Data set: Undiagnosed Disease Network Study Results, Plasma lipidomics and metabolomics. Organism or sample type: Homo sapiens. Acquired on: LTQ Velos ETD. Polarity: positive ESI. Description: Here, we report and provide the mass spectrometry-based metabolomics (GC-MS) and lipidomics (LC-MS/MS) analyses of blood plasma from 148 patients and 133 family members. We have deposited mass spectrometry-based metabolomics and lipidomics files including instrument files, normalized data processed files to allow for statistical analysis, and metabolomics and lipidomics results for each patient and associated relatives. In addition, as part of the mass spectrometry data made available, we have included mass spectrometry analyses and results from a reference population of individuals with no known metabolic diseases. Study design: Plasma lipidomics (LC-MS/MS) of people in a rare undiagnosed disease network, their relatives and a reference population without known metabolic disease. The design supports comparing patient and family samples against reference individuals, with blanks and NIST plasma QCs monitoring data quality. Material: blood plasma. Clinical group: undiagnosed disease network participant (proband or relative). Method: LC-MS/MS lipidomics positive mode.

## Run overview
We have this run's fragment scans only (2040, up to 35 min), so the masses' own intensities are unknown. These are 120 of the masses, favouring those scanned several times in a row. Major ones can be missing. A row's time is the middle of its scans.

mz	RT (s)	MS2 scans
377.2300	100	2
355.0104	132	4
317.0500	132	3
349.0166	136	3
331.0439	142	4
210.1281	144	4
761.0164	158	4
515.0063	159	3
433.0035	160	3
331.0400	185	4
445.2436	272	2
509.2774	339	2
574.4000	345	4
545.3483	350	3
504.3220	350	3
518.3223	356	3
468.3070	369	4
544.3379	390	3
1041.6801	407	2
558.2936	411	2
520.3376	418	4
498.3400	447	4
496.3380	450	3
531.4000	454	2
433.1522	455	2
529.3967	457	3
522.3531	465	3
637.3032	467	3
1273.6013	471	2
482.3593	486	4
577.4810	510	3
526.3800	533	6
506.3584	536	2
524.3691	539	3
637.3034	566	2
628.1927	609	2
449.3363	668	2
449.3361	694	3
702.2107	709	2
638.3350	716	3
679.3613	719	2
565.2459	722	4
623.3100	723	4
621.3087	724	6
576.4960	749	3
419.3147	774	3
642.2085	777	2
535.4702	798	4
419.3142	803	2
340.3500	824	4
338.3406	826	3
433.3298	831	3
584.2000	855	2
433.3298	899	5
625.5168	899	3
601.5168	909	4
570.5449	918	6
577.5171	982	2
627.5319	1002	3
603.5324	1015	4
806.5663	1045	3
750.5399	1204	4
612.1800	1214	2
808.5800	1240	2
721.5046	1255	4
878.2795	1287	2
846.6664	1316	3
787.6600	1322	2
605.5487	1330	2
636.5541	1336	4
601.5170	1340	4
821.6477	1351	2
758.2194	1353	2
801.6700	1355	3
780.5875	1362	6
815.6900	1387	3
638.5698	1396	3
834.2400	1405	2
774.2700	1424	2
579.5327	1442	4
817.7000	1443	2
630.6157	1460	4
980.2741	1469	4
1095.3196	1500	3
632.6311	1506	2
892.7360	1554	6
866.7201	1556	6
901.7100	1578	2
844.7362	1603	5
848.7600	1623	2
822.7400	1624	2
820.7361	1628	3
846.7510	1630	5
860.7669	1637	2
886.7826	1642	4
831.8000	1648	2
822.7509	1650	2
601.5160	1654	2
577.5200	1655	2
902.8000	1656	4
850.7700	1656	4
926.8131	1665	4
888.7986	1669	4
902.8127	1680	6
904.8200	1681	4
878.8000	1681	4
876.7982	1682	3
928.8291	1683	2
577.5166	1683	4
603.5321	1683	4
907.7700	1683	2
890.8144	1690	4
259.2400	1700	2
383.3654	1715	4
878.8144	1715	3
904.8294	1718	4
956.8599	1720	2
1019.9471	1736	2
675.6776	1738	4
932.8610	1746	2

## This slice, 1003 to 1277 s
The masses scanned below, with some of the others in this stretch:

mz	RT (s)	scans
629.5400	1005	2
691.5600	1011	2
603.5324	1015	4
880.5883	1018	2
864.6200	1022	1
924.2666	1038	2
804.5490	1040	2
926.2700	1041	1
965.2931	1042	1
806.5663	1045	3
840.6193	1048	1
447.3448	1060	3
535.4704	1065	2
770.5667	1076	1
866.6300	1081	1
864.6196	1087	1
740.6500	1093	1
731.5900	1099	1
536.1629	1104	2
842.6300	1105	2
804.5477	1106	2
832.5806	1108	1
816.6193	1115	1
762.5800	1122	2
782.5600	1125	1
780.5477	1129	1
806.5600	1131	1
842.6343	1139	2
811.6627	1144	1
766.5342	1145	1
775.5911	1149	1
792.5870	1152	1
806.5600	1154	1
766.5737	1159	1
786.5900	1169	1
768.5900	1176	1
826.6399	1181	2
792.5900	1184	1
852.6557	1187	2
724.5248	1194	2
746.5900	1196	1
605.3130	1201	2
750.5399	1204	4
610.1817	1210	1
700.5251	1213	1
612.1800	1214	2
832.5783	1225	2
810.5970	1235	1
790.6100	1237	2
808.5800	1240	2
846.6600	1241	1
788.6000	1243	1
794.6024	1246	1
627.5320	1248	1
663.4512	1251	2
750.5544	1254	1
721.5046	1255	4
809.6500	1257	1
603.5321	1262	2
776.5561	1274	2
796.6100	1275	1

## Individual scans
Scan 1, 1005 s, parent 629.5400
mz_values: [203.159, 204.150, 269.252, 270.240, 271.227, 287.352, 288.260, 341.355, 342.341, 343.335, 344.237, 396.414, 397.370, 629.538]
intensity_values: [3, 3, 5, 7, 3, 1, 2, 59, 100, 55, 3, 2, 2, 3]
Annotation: Best ion formula, uncertain: C41H71O4+. What was isolated is the M+2 isotope of that ion.

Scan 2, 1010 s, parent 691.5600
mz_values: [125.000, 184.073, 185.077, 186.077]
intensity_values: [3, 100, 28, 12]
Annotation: Reads as inorganic or metal-containing ion. A better scan would help confirm this.

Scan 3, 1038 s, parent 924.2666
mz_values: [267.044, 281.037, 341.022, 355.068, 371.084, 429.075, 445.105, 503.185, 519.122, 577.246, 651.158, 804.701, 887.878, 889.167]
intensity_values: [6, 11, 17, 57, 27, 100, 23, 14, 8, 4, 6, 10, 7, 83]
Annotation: Reads as siloxane background ion. A better scan would help confirm this.

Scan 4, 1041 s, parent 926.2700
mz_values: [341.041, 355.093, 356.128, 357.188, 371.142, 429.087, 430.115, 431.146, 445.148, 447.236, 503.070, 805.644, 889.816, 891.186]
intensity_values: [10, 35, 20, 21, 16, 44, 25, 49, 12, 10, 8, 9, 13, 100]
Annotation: Reads as siloxane background ion. A better scan would help confirm this.

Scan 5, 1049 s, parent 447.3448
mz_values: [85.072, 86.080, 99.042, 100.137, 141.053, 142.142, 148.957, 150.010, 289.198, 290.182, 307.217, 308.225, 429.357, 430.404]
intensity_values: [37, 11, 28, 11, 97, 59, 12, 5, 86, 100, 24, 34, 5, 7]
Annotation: Best ion formula, uncertain: C28H47O4+. A better scan would help confirm this. Much of the strong signal is not assigned to this ion.

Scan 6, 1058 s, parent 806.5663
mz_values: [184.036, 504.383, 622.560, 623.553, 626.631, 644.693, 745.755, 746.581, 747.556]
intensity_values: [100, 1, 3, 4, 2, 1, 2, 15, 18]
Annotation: Probably PC 38:6, C46H80NO8P, as [M+H]+.
Peak assignments:
747.556 = C44H78NO6P+•
184.036 = C4H11NO5P+

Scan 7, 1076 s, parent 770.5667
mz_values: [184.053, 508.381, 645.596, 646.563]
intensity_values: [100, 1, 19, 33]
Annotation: Best ion formula, uncertain: C43H81NO8P+.

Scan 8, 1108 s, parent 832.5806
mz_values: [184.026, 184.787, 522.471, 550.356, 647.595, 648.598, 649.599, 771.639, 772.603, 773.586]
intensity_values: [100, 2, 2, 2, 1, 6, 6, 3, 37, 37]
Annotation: Best ion formula, uncertain: C48H83NO8P+. Another ion of the same compound would help confirm this. Much of the strong signal is not assigned to this ion.

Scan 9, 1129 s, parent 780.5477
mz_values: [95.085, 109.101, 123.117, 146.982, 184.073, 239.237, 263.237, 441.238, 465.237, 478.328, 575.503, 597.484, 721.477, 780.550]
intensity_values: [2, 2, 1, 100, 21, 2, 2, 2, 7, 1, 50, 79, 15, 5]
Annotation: Ion C42H80NNaO8P+, likely [M+Na]+ of C42H80NO8P; structure open.
Peak assignments:
780.550 = precursor
721.477 = C39H71NaO8P+
575.503 = C37H67O4+
465.237 = C23H39NaO6P+
146.982 = C2H5NaO4P+

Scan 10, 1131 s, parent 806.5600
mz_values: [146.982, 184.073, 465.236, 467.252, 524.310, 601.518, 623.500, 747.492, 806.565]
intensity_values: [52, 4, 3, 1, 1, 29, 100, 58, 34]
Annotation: Best ion formula, uncertain: C44H82NNaO8P+. A better scan would help confirm this.
Peak assignments:
806.565 = precursor
747.492 = C41H73NaO8P+
146.982 = C2H5NaO4P+

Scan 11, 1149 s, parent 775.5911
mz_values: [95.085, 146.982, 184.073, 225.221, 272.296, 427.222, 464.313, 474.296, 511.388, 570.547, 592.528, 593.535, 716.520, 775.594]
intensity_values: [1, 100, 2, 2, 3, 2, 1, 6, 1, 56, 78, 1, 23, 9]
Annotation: Best ion formula, uncertain: C42H84N2O8P+. A better scan would help confirm this.
Peak assignments:
775.594 = precursor
716.520 = C39H75NO8P+
592.528 = C37H70NO4+
570.547 = C35H72NO4+
474.296 = C24H45NO6P+

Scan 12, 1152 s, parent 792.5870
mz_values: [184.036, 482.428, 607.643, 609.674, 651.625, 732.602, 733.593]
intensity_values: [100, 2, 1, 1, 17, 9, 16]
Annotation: Best ion formula, uncertain: C46H83NO7P+.
Peak assignments:
184.036 = C4H11NO5P+

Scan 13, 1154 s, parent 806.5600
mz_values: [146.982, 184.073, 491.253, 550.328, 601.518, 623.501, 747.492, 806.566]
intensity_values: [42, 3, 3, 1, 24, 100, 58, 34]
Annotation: Probably PC 36:3, C44H82NO8P, as [M+Na]+.
Peak assignments:
806.566 = precursor
747.492 = C41H73NaO8P+
146.982 = C2H5NaO4P+

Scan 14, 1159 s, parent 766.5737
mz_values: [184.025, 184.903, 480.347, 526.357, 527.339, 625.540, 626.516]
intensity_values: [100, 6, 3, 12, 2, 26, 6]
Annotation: Best ion formula, uncertain: C44H81NO7P+. A better scan would help confirm this.

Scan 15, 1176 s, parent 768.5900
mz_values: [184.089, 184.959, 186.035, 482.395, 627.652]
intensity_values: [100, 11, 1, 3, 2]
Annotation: Tentatively the lipid PC O-36:4 (C44H82NO7P, [M+H]+). Another ion of the same compound would help confirm this.

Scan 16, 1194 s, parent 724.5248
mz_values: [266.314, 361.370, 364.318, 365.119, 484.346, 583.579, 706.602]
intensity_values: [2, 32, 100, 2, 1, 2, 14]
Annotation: Best ion formula, uncertain: C41H75NO7P+. A better scan would help confirm this.

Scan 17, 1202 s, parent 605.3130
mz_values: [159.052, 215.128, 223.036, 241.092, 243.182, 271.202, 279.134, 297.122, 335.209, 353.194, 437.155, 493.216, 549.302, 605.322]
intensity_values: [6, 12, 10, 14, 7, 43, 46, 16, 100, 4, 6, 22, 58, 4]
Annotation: Composition C33H51O6P2+; not identified further. A better scan would help confirm this.

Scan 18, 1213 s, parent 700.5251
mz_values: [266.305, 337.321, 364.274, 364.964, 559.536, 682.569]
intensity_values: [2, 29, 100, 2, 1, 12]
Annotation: Best ion formula, uncertain: C39H75NO7P+.

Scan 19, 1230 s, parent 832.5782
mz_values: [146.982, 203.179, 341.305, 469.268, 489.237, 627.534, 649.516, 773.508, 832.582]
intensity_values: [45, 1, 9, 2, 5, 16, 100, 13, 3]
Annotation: Tentatively the lipid PC 38:4 (C46H84NO8P, [M+Na]+).
Peak assignments:
832.582 = precursor
773.508 = C43H75NaO8P+
489.237 = C25H39NaO6P+
341.305 = C21H41O3+
146.982 = C2H5NaO4P+

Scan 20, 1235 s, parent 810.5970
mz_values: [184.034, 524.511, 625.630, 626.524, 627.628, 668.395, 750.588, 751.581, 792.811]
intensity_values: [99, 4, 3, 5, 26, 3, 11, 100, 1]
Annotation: Best ion formula, uncertain: C46H85NO8P+. A better scan would help confirm this.

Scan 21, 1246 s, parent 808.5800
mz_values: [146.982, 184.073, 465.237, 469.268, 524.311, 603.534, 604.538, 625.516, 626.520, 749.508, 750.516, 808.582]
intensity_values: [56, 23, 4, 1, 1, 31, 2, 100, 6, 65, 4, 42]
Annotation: Composition C44H84NNaO8P+; not identified further.
Peak assignments:
808.582 = precursor
749.508 = C41H75NaO8P+
146.982 = C2H5NaO4P+

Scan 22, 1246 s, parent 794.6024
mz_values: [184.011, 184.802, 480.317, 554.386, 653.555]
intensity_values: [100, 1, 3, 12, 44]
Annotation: Best ion formula, uncertain: C46H85NO7P+. A better scan would help confirm this. Much of the strong signal is not assigned to this ion.

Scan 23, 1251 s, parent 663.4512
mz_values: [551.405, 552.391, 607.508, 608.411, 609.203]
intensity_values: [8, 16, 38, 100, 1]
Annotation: Composition C42H64O4P+; not identified further. A better scan would help confirm this.

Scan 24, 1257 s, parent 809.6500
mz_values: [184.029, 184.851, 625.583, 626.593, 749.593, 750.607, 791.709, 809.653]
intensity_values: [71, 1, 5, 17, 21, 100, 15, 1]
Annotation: Best ion formula, uncertain: C47H90N2O6P+. A better scan would help confirm this.

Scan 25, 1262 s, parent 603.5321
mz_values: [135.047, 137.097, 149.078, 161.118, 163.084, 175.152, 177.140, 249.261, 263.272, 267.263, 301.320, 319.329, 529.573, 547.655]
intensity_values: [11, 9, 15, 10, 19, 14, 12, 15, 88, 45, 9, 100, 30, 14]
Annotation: Best ion formula, uncertain: C39H71O4+.

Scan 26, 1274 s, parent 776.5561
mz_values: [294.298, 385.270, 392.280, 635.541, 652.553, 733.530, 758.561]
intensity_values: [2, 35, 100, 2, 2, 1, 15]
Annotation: Best ion formula, uncertain: C45H79NO7P+. A better scan would help confirm this.
Peak assignments:
392.280 = C23H38NO4+
385.270 = C18H42O6P+

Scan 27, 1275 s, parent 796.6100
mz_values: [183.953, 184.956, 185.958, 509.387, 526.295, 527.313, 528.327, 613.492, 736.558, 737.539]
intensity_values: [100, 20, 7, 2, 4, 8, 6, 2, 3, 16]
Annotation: Best ion formula, uncertain: C46H85NO7P+. What was isolated is the M+2 isotope of that ion.

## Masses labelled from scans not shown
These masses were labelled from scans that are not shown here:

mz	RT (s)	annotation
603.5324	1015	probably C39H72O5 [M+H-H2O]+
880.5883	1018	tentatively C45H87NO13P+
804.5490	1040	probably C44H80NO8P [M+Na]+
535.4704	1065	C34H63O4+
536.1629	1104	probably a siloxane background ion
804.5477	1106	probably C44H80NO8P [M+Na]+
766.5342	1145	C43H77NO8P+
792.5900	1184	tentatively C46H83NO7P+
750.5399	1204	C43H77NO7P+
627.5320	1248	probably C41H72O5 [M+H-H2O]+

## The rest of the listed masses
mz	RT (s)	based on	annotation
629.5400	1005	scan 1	perhaps an isotope peak of C41H71O4+
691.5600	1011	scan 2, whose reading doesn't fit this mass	not assigned
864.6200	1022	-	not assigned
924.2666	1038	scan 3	probably a siloxane background ion
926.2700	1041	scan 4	probably a siloxane background ion
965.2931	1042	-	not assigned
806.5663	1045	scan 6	likely PC 38:6, C46H80NO8P [M+H]+
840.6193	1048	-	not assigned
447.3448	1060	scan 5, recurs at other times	tentatively C28H47O4+ (the spectrum may be mixed) (perhaps background, or a peak's tail)
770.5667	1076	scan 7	tentatively C43H81NO8P+
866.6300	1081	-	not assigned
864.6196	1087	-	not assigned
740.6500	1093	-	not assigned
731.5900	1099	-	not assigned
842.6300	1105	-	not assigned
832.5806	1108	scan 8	tentatively C48H83NO8P+ (the spectrum may be mixed)
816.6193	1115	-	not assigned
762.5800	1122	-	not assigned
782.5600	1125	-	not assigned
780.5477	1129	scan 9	probably C42H80NO8P [M+Na]+
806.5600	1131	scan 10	tentatively C44H82NNaO8P+
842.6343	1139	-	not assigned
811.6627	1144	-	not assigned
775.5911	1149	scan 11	tentatively C42H84N2O8P+
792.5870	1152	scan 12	tentatively C46H83NO7P+
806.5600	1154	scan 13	likely PC 36:3, C44H82NO8P [M+Na]+
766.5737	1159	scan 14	tentatively C44H81NO7P+
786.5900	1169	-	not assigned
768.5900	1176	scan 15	tentatively PC O-36:4, C44H82NO7P [M+H]+
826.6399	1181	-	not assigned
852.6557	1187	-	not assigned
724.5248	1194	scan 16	tentatively C41H75NO7P+
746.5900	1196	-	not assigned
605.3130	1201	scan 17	probably C33H51O6P2+
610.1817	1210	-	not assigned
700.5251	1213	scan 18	tentatively C39H75NO7P+
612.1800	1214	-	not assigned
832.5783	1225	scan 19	tentatively PC 38:4, C46H84NO8P [M+Na]+
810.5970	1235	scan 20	tentatively C46H85NO8P+
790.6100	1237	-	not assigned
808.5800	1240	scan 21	C44H84NNaO8P+
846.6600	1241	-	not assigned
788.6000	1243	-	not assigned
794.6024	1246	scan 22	tentatively C46H85NO7P+ (the spectrum may be mixed)
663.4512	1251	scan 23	probably C42H64O4P+
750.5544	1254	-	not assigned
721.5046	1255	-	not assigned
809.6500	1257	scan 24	tentatively C47H90N2O6P+
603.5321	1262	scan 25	tentatively C39H71O4+
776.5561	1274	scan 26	tentatively C45H79NO7P+
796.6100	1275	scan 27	perhaps an isotope peak of C46H85NO7P+